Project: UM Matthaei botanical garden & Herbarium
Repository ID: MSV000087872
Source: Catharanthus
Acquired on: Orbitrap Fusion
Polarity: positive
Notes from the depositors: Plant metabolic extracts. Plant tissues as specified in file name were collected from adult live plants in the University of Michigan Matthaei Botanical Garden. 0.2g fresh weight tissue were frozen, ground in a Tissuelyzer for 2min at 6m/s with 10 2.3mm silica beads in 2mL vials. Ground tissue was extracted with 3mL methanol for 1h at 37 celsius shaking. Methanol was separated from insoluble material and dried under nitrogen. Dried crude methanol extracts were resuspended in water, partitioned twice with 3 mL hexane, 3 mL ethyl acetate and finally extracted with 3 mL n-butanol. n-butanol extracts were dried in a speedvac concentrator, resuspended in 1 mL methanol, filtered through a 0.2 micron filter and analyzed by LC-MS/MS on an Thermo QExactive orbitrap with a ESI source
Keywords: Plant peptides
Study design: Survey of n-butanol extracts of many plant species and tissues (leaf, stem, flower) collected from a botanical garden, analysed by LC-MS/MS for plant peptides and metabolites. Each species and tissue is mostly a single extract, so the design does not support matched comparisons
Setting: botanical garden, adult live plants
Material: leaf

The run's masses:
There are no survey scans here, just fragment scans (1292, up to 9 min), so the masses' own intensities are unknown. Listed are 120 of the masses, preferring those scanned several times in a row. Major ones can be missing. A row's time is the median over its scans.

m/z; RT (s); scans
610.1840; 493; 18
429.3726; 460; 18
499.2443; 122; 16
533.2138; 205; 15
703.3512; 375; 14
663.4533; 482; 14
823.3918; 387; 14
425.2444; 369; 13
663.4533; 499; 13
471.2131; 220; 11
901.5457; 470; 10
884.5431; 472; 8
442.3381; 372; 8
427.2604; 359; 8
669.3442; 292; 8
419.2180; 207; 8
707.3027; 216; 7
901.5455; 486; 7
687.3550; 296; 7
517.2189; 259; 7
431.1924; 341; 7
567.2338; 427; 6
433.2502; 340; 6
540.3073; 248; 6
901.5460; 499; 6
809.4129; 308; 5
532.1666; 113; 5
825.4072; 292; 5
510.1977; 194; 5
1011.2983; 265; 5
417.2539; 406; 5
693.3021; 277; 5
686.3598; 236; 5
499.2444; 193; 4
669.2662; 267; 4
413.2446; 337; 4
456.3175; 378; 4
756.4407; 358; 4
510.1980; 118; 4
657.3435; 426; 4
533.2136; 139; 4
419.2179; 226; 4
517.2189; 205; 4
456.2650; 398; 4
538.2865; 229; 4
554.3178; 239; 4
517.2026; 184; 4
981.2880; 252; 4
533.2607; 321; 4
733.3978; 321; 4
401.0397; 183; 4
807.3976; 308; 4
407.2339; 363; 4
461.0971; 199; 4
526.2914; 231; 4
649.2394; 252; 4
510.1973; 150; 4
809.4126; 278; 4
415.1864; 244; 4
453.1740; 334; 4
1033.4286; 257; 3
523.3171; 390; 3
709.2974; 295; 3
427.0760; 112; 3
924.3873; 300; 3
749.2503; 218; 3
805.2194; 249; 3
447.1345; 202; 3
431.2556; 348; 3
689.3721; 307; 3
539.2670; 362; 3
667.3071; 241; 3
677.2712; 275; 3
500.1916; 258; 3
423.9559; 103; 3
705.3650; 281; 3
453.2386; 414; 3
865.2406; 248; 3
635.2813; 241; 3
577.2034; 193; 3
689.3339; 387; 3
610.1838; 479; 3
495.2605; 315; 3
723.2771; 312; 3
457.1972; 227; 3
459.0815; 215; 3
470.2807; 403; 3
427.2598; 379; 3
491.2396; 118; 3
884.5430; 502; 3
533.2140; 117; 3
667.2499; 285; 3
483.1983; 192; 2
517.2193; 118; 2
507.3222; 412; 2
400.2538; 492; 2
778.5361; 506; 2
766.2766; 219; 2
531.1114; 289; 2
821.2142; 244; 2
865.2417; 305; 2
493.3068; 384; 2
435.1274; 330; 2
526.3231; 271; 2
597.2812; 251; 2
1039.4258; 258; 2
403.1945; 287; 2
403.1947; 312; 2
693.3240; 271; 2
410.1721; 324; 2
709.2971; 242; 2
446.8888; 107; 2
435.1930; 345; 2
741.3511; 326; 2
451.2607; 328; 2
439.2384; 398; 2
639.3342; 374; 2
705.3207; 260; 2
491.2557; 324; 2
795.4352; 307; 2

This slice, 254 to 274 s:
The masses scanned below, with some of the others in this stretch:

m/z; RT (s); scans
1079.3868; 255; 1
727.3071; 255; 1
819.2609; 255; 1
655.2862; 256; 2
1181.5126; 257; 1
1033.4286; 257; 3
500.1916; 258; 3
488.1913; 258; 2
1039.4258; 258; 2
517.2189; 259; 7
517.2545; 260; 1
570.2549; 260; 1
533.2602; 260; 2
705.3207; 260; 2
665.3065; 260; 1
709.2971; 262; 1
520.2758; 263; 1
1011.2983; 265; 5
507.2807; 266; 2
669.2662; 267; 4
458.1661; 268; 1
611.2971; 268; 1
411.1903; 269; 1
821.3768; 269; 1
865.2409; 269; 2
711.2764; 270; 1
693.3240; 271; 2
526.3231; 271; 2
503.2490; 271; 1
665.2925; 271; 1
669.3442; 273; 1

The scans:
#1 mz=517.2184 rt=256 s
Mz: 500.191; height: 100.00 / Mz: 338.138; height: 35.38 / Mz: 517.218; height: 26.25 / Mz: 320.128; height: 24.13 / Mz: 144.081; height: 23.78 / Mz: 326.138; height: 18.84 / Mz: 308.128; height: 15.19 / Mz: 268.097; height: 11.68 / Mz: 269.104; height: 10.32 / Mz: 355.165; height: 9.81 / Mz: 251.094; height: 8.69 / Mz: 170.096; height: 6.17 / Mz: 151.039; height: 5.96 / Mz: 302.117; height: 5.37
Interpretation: Likely Strictosidinic acid, C=CC1C(OC2OC(CO)C(O)C(O)C2O)OC=C(C(=O)O)C1CC1NCCc2c1[nH]c1ccccc21 or a close isomer (C26H32N2O9, [M+H]+). Class: Prenol lipids.
Peaks:
- 517.218: precursor
- 500.191: C26H30NO9+
- 355.165: C20H23N2O4+
- 338.138: C20H20NO4+
- 326.138: C19H20NO4+
- 320.128: C20H18NO3+
- 308.128: C19H18NO3+
- 269.104: C16H15NO3+•
- 268.097: C16H14NO3+
- 170.096: C12H12N+
- 151.039: C8H7O3+
- 144.081: C10H10N+

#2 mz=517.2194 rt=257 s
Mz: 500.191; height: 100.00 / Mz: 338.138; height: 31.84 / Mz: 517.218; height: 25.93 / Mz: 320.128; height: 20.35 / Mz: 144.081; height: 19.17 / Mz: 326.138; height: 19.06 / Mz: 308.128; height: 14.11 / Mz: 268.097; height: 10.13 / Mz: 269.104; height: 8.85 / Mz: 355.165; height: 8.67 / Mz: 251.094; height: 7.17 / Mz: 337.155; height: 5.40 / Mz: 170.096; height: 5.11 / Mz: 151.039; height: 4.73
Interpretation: Likely Strictosidinic acid, C=CC1C(OC2OC(CO)C(O)C(O)C2O)OC=C(C(=O)O)C1CC1NCCc2c1[nH]c1ccccc21 or a close isomer (C26H32N2O9, [M+H]+).
Peaks:
- 517.218: precursor
- 500.191: C26H30NO9+
- 355.165: C20H23N2O4+
- 338.138: C20H20NO4+
- 337.155: C20H21N2O3+
- 326.138: C19H20NO4+
- 320.128: C20H18NO3+
- 308.128: C19H18NO3+
- 268.097: C16H14NO3+
- 170.096: C12H12N+
- 151.039: C8H7O3+
- 144.081: C10H10N+

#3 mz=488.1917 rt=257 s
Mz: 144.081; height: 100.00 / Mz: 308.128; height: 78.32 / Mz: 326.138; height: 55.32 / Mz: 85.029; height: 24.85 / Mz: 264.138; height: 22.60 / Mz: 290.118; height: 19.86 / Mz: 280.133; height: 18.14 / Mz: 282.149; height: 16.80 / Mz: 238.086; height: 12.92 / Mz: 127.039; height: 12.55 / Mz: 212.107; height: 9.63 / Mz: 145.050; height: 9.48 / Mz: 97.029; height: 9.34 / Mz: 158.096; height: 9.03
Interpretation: C25H30NO9+; most likely C25H29NO9 as [M+H]+. No structure assigned.
Peaks:
- 326.138: C19H20NO4+
- 308.128: C19H18NO3+
- 290.118: C19H16NO2+
- 282.149: C18H20NO2+
- 280.133: C18H18NO2+
- 264.138: C18H18NO+
- 238.086: C15H12NO2+
- 212.107: C14H14NO+
- 158.096: C11H12N+
- 145.050: C6H9O4+
- 144.081: C10H10N+
- 127.039: C6H7O3+
- 97.029: C5H5O2+
- 85.029: C4H5O2+

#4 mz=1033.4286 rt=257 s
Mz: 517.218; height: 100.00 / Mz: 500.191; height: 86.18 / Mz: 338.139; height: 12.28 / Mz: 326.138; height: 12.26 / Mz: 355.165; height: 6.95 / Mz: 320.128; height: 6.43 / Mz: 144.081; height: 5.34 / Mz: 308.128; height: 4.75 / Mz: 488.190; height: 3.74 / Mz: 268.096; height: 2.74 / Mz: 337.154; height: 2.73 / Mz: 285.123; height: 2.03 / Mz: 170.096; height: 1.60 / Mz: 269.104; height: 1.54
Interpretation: Comes out with scan 1, and the two masses fit one molecule, C26H32N2O9, as [M+H]+ there and [2M+H]+ here. Likely Strictosidinic acid, C=CC1C(OC2OC(CO)C(O)C(O)C2O)OC=C(C(=O)O)C1CC1NCCc2c1[nH]c1ccccc21 or a close isomer (C26H32N2O9, [2M+H]+). This ion alone may not settle the call.
Peaks:
- 355.165: C20H23N2O4+
- 338.139: C20H20NO4+
- 326.138: C19H20NO4+
- 320.128: C20H18NO3+
- 308.128: C19H18NO3+
- 144.081: C10H10N+

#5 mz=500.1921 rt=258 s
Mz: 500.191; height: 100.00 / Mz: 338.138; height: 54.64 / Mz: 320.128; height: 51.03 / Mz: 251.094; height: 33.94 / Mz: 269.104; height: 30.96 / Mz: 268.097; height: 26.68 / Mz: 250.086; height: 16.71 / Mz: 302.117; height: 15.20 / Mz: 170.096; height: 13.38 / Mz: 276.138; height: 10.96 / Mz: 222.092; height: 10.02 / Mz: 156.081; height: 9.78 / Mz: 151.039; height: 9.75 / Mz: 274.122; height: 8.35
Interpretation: Appears at about the same time as scan 1, and together they fit one molecule, C26H32N2O9, as [M+H]+ there and [M+H-NH3]+ here. So this ion is probably C26H30NO9+.
Peaks:
- 500.191: precursor
- 338.138: C20H20NO4+
- 320.128: C20H18NO3+
- 302.117: C20H16NO2+
- 276.138: C19H18NO+
- 274.122: C19H16NO+
- 269.104: C16H15NO3+•
- 268.097: C16H14NO3+
- 251.094: C16H13NO2+•
- 250.086: C16H12NO2+
- 222.092: C15H12NO+
- 170.096: C12H12N+
- 156.081: C11H10N+
- 151.039: C8H7O3+

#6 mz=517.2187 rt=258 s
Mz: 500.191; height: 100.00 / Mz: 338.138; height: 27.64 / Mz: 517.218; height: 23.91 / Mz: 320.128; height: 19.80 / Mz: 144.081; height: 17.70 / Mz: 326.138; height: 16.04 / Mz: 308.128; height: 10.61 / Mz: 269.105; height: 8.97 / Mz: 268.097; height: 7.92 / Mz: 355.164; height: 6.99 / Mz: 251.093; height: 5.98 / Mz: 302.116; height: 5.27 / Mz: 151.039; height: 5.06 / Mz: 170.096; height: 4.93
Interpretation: Likely Strictosidinic acid, C=CC1C(OC2OC(CO)C(O)C(O)C2O)OC=C(C(=O)O)C1CC1NCCc2c1[nH]c1ccccc21 or a close isomer (C26H32N2O9, [M+H]+).
Peaks:
- 517.218: precursor
- 500.191: C26H30NO9+
- 355.164: C20H23N2O4+
- 338.138: C20H20NO4+
- 326.138: C19H20NO4+
- 320.128: C20H18NO3+
- 308.128: C19H18NO3+
- 268.097: C16H14NO3+
- 170.096: C12H12N+
- 151.039: C8H7O3+
- 144.081: C10H10N+

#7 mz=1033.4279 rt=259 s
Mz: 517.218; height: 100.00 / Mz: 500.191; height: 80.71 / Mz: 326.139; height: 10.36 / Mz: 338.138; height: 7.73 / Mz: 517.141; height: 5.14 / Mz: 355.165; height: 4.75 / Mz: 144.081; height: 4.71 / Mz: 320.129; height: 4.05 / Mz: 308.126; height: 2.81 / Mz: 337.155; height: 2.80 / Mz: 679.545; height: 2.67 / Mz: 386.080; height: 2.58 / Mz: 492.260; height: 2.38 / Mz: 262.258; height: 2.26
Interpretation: Elutes with scan 1, and together they fit one molecule, C26H32N2O9, as [M+H]+ there and [2M+H]+ here. Likely Strictosidinic acid, C=CC1C(OC2OC(CO)C(O)C(O)C2O)OC=C(C(=O)O)C1CC1NCCc2c1[nH]c1ccccc21 or a close isomer (C26H32N2O9, [2M+H]+). This ion alone may not settle the call.
Peaks:
- 355.165: C20H23N2O4+
- 338.138: C20H20NO4+
- 326.139: C19H20NO4+
- 320.129: C20H18NO3+
- 144.081: C10H10N+

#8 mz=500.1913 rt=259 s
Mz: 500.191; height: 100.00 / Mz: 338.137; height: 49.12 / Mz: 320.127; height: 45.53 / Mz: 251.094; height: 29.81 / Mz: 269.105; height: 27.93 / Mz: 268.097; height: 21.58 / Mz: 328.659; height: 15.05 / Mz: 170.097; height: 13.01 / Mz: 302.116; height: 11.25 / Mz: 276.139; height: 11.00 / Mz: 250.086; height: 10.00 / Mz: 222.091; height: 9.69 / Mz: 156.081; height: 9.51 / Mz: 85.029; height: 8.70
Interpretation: Comes out with scan 1, and the two masses fit one molecule, C26H32N2O9, as [M+H]+ there and [M+H-NH3]+ here. So this ion is probably C26H30NO9+.
Peaks:
- 500.191: precursor
- 338.137: C20H20NO4+
- 320.127: C20H18NO3+
- 302.116: C20H16NO2+
- 276.139: C19H18NO+
- 269.105: C16H15NO3+•
- 268.097: C16H14NO3+
- 251.094: C16H13NO2+•
- 250.086: C16H12NO2+
- 222.091: C15H12NO+
- 170.097: C12H12N+
- 156.081: C11H10N+
- 85.029: C4H5O2+

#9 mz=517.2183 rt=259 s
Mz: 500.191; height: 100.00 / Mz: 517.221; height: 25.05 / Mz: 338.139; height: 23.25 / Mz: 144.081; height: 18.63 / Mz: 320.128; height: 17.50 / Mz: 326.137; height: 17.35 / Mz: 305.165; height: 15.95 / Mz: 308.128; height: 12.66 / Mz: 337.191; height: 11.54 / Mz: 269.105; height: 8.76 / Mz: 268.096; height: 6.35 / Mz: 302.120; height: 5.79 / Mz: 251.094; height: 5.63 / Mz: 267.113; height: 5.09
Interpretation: Likely Strictosidinic acid, C=CC1C(OC2OC(CO)C(O)C(O)C2O)OC=C(C(=O)O)C1CC1NCCc2c1[nH]c1ccccc21 or a close isomer (C26H32N2O9, [M+H]+).
Peaks:
- 517.221: precursor
- 500.191: C26H30NO9+
- 338.139: C20H20NO4+
- 337.191: C21H25N2O2+
- 326.137: C19H20NO4+
- 320.128: C20H18NO3+
- 308.128: C19H18NO3+
- 305.165: C20H21N2O+
- 267.113: C16H15N2O2+
- 144.081: C10H10N+

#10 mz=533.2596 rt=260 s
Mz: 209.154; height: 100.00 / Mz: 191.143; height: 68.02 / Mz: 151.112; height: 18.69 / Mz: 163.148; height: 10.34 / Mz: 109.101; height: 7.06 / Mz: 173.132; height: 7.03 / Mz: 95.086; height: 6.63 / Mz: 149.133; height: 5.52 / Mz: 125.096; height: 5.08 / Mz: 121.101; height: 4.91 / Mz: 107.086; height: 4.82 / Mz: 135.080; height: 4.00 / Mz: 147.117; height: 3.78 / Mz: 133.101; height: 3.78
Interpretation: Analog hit: Eriojaposide A | CC1=CC(=O)CC(C)(C)C1C=CC(C)OC1OC(COC2OCC(O)C(O)C2O)C(O)C(O)C1O | [M+H]+ | delta +30.0106 | +CH2O. Ion C25H41O12+, neutral C25H40O12. The formula is firmer than the structure.
Peaks:
- 209.154: C13H21O2+
- 191.143: C13H19O+
- 173.132: C13H17+
- 163.148: C12H19+
- 151.112: C10H15O+
- 149.133: C11H17+
- 147.117: C11H15+
- 135.080: C9H11O+
- 133.101: C10H13+
- 125.096: C8H13O+
- 121.101: C9H13+
- 109.101: C8H13+
- 107.086: C8H11+
- 95.086: C7H11+

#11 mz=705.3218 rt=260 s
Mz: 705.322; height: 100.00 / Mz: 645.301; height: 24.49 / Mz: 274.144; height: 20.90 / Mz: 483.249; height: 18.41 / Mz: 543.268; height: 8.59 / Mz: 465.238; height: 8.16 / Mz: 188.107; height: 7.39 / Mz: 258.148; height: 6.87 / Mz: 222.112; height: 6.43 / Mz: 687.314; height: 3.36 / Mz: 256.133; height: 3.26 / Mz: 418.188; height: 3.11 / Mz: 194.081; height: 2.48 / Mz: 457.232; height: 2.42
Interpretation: Mass differences fit H2O to 687.314, C2H4O2 to 645.301, C6H10O5 to 543.268. Tentative formulas, best first: C35H49N2O13+, score 0.22. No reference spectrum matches.

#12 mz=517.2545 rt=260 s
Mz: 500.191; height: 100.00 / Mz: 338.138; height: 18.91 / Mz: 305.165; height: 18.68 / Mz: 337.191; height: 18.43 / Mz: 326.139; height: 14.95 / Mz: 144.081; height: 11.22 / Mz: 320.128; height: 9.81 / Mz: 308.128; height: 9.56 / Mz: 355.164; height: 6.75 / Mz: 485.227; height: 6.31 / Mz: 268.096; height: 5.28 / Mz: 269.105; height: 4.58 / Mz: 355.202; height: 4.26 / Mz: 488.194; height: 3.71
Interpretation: The ion is C27H37N2O8+. This scan alone may not settle the call.

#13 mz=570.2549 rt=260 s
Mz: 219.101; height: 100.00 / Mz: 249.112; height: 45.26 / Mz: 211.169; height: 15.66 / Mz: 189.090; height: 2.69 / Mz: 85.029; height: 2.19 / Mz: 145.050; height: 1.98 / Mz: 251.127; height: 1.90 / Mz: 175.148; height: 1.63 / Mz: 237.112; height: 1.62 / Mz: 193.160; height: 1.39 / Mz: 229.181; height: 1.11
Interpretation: [M+NH4]+ of C27H36O12; a weak lead is 5'-Methoxyisolariciresinol 3alpha-O-beta-glucopyranoside, COc1cc2c(cc1O)C(c1cc(OC)c(O)c(OC)c1)C(COC1OC(CO)C(O)C(O)C1O)C(CO)C2 or something close to it. Class: Lignan glycosides.
Peaks:
- 249.112: C14H17O4+
- 219.101: C13H15O3+
- 211.169: C13H23O2+

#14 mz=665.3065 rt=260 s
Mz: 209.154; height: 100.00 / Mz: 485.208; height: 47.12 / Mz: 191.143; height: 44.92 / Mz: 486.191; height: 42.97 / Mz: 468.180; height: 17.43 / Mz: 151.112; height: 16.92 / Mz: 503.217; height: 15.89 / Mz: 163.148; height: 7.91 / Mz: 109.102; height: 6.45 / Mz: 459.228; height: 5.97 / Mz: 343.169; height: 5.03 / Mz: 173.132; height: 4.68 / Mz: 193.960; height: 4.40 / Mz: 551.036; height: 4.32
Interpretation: Low-mass fragments fit 163.148 C12H19+, 151.112 C10H15O+, 109.102 C8H13+. Tentative formulas, best first: C36H45N2O10+, score 0.10. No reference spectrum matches.

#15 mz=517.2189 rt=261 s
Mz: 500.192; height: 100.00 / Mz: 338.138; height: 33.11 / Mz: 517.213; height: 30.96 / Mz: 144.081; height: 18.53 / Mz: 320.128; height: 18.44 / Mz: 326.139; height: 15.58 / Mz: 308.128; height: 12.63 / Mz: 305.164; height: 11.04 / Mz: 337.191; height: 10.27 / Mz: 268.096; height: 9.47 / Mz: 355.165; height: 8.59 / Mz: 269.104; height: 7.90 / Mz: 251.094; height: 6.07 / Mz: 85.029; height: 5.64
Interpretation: Likely Strictosidinic acid, C=CC1C(OC2OC(CO)C(O)C(O)C2O)OC=C(C(=O)O)C1CC1NCCc2c1[nH]c1ccccc21 or a close isomer (C26H32N2O9, [M+H]+). Class: Prenol lipids.
Peaks:
- 517.213: precursor
- 500.192: C26H30NO9+
- 355.165: C20H23N2O4+
- 338.138: C20H20NO4+
- 337.191: C21H25N2O2+
- 326.139: C19H20NO4+
- 320.128: C20H18NO3+
- 308.128: C19H18NO3+
- 305.164: C20H21N2O+
- 268.096: C16H14NO3+
- 144.081: C10H10N+
- 85.029: C4H5O2+

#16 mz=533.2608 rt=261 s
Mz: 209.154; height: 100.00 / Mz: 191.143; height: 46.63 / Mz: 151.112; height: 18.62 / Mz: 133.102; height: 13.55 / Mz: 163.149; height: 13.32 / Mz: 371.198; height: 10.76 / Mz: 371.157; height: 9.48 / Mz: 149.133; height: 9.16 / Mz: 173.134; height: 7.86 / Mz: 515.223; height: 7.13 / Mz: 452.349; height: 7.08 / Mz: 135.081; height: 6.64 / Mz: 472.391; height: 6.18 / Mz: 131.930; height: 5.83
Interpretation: C25H41O12+; most likely C25H40O12 as [M+H]+. No structure assigned.
Peaks:
- 371.157: C14H27O11+
- 209.154: C13H21O2+
- 191.143: C13H19O+
- 173.134: C13H17+
- 163.149: C12H19+
- 151.112: C10H15O+
- 149.133: C11H17+
- 135.081: C9H11O+
- 133.102: C10H13+

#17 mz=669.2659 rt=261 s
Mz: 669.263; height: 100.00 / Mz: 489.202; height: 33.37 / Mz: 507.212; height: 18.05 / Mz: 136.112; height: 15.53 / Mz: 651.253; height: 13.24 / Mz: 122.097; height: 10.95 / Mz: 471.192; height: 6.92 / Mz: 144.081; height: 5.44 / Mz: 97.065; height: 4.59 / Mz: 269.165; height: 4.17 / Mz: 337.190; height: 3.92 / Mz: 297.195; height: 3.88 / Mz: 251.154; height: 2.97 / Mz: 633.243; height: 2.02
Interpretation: Mass differences fit C6H10O5 to 507.212, C6H12O6 to 489.202. Low-mass fragments fit 144.081 C10H10N+, 136.112 C9H14N+, 122.097 C8H12N+, 97.065 C6H9O+. Tentative formulas, best first: C34H41N2O12+, score 0.33. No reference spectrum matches.

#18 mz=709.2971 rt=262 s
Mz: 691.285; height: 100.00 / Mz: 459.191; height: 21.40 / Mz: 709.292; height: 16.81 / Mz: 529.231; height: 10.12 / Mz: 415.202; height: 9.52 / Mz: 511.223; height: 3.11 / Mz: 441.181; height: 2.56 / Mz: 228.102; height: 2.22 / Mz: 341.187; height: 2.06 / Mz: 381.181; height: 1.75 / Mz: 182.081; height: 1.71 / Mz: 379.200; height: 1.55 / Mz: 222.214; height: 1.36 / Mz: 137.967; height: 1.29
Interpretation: Mass differences fit H2O to 691.285. Tentative formulas, best first: C37H45N2O12+, score 0.39. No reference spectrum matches.

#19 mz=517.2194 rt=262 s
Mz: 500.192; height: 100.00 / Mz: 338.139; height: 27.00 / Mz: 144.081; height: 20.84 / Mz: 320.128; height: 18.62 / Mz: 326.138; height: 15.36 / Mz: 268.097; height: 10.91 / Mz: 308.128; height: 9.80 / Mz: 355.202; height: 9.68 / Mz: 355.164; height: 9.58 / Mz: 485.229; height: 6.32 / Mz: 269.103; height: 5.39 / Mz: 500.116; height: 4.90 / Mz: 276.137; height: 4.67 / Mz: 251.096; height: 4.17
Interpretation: Likely Strictosidinic acid, C=CC1C(OC2OC(CO)C(O)C(O)C2O)OC=C(C(=O)O)C1CC1NCCc2c1[nH]c1ccccc21 or a close isomer (C26H32N2O9, [M+H]+).
Peaks:
- 500.192: C26H30NO9+
- 355.202: C21H27N2O3+
- 355.164: C20H23N2O4+
- 338.139: C20H20NO4+
- 326.138: C19H20NO4+
- 320.128: C20H18NO3+
- 308.128: C19H18NO3+
- 269.103: C13H17O6+
- 268.097: C16H14NO3+
- 144.081: C10H10N+

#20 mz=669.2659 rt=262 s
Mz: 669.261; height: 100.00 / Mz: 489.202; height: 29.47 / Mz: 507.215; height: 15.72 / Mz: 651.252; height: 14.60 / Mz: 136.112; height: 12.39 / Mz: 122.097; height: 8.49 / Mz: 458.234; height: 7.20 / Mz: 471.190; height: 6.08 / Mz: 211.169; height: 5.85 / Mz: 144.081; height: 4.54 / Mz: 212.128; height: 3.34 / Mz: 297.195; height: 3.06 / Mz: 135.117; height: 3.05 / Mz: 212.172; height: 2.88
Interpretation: Mass differences fit C6H10O5 to 507.215, C6H12O6 to 489.202. Low-mass fragments fit 144.081 C10H10N+, 136.112 C9H14N+, 135.117 C10H15+, 122.097 C8H12N+. Tentative formulas, best first: C38H41N2O7S+, score 0.08. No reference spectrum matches.

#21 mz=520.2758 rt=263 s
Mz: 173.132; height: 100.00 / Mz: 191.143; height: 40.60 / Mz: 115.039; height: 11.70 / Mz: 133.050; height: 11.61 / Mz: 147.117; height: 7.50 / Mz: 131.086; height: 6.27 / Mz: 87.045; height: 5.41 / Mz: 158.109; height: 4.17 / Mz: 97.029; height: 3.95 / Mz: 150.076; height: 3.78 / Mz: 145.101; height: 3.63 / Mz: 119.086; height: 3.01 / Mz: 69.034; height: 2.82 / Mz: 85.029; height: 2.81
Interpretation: The ion is C24H42NO11+. Class: Fatty Acyls.
Peaks:
- 191.143: C13H19O+
- 173.132: C13H17+
- 147.117: C11H15+
- 133.050: C5H9O4+
- 131.086: C10H11+
- 115.039: C5H7O3+
- 87.045: C4H7O2+

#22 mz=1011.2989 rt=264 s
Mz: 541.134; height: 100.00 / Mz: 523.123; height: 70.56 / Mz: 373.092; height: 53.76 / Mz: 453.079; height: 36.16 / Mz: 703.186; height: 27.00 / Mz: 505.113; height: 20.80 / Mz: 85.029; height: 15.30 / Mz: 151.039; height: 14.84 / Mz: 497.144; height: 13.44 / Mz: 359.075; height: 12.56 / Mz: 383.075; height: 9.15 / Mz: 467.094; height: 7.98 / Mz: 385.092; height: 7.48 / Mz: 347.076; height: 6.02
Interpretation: Low-mass fragments fit 85.029 C4H5O2+. No formula scored well. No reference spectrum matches.

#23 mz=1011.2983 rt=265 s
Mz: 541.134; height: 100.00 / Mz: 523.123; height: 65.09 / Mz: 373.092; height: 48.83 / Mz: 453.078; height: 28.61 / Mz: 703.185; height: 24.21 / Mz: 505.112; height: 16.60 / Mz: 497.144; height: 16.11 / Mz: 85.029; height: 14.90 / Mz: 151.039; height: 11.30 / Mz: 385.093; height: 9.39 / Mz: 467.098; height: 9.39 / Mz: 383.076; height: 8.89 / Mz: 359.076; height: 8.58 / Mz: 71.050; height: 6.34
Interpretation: Low-mass fragments fit 85.029 C4H5O2+, 71.050 C4H7O+. No formula scored well. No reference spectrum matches.

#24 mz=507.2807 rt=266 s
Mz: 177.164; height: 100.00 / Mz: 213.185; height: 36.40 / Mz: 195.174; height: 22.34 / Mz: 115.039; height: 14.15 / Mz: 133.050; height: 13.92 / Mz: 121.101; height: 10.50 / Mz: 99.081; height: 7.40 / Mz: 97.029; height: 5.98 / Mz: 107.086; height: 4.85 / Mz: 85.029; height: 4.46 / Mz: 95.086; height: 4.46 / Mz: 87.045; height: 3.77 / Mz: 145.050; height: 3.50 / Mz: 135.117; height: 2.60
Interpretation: The ion is C24H43O11+.
Peaks:
- 213.185: C13H25O2+
- 195.174: C13H23O+
- 177.164: C13H21+
- 133.050: C5H9O4+
- 121.101: C9H13+
- 115.039: C5H7O3+
- 107.086: C8H11+
- 99.081: C6H11O+
- 97.029: C5H5O2+
- 95.086: C7H11+
- 85.029: C4H5O2+

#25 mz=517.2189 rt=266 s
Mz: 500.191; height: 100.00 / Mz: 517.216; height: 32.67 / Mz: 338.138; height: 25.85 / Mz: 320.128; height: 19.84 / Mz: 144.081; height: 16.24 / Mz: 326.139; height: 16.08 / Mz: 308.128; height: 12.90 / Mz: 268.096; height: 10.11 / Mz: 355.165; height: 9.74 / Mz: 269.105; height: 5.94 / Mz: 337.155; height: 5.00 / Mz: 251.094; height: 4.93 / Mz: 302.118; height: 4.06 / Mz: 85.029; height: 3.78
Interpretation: Likely Strictosidinic acid, C=CC1C(OC2OC(CO)C(O)C(O)C2O)OC=C(C(=O)O)C1CC1NCCc2c1[nH]c1ccccc21 or a close isomer (C26H32N2O9, [M+H]+).
Peaks:
- 517.216: precursor
- 500.191: C26H30NO9+
- 355.165: C20H23N2O4+
- 338.138: C20H20NO4+
- 337.155: C20H21N2O3+
- 326.139: C19H20NO4+
- 320.128: C20H18NO3+
- 308.128: C19H18NO3+
- 268.096: C16H14NO3+
- 144.081: C10H10N+

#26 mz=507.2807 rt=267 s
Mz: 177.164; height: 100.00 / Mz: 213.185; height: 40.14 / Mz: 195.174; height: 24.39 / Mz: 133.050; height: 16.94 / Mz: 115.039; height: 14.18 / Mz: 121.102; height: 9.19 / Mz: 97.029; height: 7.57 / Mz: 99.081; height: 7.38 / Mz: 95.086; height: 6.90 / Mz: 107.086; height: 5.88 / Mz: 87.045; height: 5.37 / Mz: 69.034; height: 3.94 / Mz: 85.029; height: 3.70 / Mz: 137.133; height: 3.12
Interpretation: The ion is C24H43O11+. Class: Prenol lipids.
Peaks:
- 213.185: C13H25O2+
- 195.174: C13H23O+
- 177.164: C13H21+
- 133.050: C5H9O4+
- 121.102: C9H13+
- 115.039: C5H7O3+
- 107.086: C8H11+
- 99.081: C6H11O+
- 97.029: C5H5O2+
- 95.086: C7H11+
- 87.045: C4H7O2+

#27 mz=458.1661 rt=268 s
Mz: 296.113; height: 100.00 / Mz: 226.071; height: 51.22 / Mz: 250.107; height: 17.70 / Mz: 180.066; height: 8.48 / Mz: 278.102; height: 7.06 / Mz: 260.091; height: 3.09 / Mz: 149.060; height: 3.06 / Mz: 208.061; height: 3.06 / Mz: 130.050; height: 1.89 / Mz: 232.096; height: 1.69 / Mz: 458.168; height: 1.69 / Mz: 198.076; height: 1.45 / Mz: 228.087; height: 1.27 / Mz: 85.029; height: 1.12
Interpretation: Ion formula probably C20H28NO11+. Class: Carboxylic acids and derivatives.
Peaks:
- 458.168: precursor
- 296.113: C14H18NO6+
- 278.102: C14H16NO5+
- 250.107: C13H16NO4+
- 226.071: C10H12NO5+
- 180.066: C9H10NO3+

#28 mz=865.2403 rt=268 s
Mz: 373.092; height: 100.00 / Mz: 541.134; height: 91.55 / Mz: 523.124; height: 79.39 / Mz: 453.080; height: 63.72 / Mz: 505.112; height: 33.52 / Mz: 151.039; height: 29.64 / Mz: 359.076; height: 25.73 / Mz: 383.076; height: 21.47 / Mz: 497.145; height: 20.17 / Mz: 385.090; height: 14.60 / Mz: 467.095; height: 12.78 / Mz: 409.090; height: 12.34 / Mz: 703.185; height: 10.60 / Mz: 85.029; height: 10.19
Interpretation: Mass differences fit C12H20O10 to 541.134. Low-mass fragments fit 85.029 C4H5O2+. No formula scored well. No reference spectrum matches.

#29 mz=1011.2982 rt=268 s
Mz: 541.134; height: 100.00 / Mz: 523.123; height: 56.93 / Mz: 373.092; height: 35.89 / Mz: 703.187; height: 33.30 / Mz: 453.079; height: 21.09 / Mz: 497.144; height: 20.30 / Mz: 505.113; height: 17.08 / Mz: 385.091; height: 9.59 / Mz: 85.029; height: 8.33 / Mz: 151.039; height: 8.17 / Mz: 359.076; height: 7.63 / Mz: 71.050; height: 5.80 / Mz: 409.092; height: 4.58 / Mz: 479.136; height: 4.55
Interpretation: Low-mass fragments fit 85.029 C4H5O2+, 71.050 C4H7O+. No formula scored well. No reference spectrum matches.

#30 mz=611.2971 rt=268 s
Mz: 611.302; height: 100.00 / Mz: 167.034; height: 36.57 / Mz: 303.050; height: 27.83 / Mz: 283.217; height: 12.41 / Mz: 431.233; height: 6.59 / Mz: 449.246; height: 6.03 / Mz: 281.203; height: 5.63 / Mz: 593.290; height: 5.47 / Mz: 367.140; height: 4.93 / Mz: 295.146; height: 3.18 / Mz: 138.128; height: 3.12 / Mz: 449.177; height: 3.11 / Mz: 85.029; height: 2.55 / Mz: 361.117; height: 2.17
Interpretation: Ion formula probably C31H45O12+. What was isolated is the M+2 isotope of that ion.

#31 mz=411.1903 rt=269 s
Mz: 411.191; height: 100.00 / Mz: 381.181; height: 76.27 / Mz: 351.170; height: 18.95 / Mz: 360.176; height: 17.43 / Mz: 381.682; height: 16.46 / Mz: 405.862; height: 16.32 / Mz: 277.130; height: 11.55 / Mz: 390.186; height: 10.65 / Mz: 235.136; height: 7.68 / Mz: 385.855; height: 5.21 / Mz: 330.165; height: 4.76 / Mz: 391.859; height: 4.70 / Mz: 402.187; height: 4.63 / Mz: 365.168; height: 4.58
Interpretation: Ion formula probably C23H27N2O5+.
Peaks:
- 411.191: precursor
- 381.181: C22H25N2O4+
- 351.170: C21H23N2O3+
- 277.130: C15H19NO4+•
- 235.136: C17H17N+•

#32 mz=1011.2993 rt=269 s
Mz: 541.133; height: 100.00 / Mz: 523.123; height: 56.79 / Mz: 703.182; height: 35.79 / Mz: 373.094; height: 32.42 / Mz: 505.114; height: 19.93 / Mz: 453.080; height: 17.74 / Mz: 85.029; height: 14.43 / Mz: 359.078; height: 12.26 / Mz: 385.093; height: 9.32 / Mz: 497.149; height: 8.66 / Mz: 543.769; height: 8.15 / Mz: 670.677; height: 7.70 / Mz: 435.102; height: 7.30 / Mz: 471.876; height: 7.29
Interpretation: Low-mass fragments fit 85.029 C4H5O2+. No formula scored well. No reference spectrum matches.

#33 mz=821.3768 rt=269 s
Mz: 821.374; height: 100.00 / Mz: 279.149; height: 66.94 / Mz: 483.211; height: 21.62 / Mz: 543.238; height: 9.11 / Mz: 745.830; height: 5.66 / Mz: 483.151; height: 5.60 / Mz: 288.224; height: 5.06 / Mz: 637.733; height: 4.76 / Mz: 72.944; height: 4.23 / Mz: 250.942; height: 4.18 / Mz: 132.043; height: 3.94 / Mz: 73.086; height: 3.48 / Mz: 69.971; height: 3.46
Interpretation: Ion formula probably C46H53N4O10+. This ion alone may not settle the call.
Peaks:
- 821.374: precursor
- 483.151: C23H23N4O8+
- 279.149: C18H19N2O+

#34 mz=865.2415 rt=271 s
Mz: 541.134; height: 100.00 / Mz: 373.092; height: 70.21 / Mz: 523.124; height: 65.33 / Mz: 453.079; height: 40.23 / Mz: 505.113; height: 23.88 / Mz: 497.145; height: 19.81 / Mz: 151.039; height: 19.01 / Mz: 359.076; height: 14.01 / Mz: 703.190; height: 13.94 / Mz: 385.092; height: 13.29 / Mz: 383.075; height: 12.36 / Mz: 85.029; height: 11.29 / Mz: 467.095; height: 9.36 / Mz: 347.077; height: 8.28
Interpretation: Ion formula probably C48H42NaO14+. This ion alone may not settle the call.
Peaks:
- 497.145: C26H25O10+
- 467.095: C22H20NaO10+
- 453.079: C21H18NaO10+
- 385.092: C20H17O8+
- 373.092: C19H17O8+
- 359.076: C18H15O8+
- 347.077: C17H15O8+
- 151.039: C8H7O3+
- 85.029: C4H5O2+

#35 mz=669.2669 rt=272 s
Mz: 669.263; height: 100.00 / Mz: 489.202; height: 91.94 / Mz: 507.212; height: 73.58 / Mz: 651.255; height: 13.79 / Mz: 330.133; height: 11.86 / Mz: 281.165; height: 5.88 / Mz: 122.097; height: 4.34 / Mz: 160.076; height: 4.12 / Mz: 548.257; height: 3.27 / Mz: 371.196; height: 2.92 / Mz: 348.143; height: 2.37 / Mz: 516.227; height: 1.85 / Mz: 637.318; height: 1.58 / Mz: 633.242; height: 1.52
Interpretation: Mass differences fit H2O to 651.255, C6H10O5 to 507.212, C6H12O6 to 489.202. Tentative formulas, best first: C34H41N2O12+, score 0.21. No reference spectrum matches.

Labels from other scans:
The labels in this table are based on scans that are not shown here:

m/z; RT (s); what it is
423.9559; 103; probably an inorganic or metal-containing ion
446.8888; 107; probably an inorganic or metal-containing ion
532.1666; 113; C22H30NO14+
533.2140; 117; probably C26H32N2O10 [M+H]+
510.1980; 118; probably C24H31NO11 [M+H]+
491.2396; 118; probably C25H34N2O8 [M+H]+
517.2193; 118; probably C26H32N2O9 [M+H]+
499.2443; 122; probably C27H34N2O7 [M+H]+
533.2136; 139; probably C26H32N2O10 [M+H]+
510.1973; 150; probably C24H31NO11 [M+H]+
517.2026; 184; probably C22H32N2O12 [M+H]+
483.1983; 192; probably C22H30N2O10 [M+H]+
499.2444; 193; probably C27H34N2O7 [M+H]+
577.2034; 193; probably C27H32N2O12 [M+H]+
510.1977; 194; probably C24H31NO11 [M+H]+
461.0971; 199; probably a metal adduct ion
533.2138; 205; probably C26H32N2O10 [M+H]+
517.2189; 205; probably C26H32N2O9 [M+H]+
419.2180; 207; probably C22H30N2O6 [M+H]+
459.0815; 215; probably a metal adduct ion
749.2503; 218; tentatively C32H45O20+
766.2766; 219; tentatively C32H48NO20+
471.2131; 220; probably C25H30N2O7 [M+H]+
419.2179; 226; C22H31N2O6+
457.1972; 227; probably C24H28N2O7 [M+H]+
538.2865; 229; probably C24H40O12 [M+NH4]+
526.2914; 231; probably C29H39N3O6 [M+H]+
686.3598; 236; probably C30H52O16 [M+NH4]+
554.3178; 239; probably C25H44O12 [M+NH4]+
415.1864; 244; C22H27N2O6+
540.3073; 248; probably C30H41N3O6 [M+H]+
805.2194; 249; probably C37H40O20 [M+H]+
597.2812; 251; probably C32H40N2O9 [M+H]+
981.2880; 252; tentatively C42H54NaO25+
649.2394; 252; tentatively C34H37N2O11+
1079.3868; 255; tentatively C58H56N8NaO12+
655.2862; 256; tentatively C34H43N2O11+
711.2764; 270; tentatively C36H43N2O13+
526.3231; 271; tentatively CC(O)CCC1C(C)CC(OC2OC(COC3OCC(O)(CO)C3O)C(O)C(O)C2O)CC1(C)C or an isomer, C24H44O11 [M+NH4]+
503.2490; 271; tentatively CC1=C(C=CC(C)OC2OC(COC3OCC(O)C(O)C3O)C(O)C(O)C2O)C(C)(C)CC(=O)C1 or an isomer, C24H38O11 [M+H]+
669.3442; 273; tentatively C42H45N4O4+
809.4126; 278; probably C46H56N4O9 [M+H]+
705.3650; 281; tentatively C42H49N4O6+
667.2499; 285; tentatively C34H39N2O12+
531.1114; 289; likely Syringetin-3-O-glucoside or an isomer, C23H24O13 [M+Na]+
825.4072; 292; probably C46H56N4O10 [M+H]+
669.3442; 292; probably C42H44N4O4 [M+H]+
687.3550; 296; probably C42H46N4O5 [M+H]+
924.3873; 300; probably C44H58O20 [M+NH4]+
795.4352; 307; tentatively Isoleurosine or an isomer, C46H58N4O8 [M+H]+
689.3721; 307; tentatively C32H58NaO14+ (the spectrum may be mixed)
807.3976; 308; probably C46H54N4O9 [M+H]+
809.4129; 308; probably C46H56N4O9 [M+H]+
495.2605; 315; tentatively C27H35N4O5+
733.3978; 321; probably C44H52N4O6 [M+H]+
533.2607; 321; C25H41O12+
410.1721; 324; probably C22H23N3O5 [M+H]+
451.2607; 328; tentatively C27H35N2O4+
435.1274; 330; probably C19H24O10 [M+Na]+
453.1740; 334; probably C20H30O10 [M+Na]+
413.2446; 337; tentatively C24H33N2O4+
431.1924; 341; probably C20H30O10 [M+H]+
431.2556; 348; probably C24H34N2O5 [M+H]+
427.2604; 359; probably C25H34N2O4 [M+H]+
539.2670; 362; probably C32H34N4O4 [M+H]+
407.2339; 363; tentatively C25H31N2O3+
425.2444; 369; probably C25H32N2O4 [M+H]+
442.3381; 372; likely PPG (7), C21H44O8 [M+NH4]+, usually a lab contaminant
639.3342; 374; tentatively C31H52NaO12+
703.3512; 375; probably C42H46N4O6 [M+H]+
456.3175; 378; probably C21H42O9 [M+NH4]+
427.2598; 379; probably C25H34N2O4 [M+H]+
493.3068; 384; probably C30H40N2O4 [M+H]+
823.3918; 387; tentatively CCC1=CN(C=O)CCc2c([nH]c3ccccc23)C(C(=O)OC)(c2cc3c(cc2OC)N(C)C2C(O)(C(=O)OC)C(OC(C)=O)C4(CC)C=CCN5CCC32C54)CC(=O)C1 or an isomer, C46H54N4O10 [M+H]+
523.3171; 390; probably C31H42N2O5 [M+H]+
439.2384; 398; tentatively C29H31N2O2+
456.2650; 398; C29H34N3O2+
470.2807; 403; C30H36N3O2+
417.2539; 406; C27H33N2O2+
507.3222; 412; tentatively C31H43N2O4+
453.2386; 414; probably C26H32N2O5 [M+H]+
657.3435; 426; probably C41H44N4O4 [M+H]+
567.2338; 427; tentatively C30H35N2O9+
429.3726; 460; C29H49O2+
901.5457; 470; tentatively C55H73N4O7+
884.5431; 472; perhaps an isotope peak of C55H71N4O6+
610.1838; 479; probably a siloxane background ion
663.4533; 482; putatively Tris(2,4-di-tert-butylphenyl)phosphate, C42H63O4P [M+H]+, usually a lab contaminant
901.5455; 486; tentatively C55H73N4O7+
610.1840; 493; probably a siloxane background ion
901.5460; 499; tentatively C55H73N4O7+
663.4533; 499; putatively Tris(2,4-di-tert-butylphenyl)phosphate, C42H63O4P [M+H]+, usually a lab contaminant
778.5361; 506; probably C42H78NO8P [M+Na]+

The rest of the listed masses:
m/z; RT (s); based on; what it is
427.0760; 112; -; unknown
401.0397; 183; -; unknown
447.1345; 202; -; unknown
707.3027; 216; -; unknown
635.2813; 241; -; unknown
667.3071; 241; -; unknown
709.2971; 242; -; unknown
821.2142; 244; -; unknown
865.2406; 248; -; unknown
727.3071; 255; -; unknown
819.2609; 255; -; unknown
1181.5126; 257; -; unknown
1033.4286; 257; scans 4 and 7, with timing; probably [2M+H]+ of the molecule that gives 517.2189 (likely Strictosidinic acid or an isomer)
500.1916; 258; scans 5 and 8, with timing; probably [M+H-NH3]+ of the molecule that gives 517.2189 (likely Strictosidinic acid or an isomer)
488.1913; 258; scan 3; probably C25H29NO9 [M+H]+
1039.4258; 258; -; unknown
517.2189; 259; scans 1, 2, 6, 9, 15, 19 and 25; likely Strictosidinic acid or an isomer, C26H32N2O9 [M+H]+
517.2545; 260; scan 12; probably C27H37N2O8+
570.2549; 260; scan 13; tentatively 5'-Methoxyisolariciresinol 3alpha-O-beta-glucopyranoside or an isomer, C27H36O12 [M+NH4]+
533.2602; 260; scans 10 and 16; probably C25H40O12 [M+H]+
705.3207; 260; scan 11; unknown
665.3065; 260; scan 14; unknown
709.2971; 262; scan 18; unknown
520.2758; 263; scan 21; C24H42NO11+
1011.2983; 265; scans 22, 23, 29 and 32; unknown
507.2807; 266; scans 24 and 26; C24H43O11+
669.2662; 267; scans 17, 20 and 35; unknown
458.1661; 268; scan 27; tentatively C20H28NO11+
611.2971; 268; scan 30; perhaps an isotope peak of C31H45O12+
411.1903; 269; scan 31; tentatively C23H27N2O5+
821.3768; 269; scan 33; tentatively C46H53N4O10+
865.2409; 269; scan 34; tentatively C48H42NaO14+
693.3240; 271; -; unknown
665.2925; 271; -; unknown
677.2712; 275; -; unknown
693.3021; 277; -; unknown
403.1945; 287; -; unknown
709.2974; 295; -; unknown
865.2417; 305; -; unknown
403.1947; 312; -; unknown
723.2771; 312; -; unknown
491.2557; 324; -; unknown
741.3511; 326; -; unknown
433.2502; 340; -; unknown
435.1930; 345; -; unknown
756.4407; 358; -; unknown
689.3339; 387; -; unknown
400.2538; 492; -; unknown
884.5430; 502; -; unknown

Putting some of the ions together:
- At 259 s, 3 masses probably come from one molecule, likely Strictosidinic acid or an isomer (C26H32N2O9): 517.2189 [M+H]+, 1033.4286 [2M+H]+ and 500.1916 [M+H-NH3]+.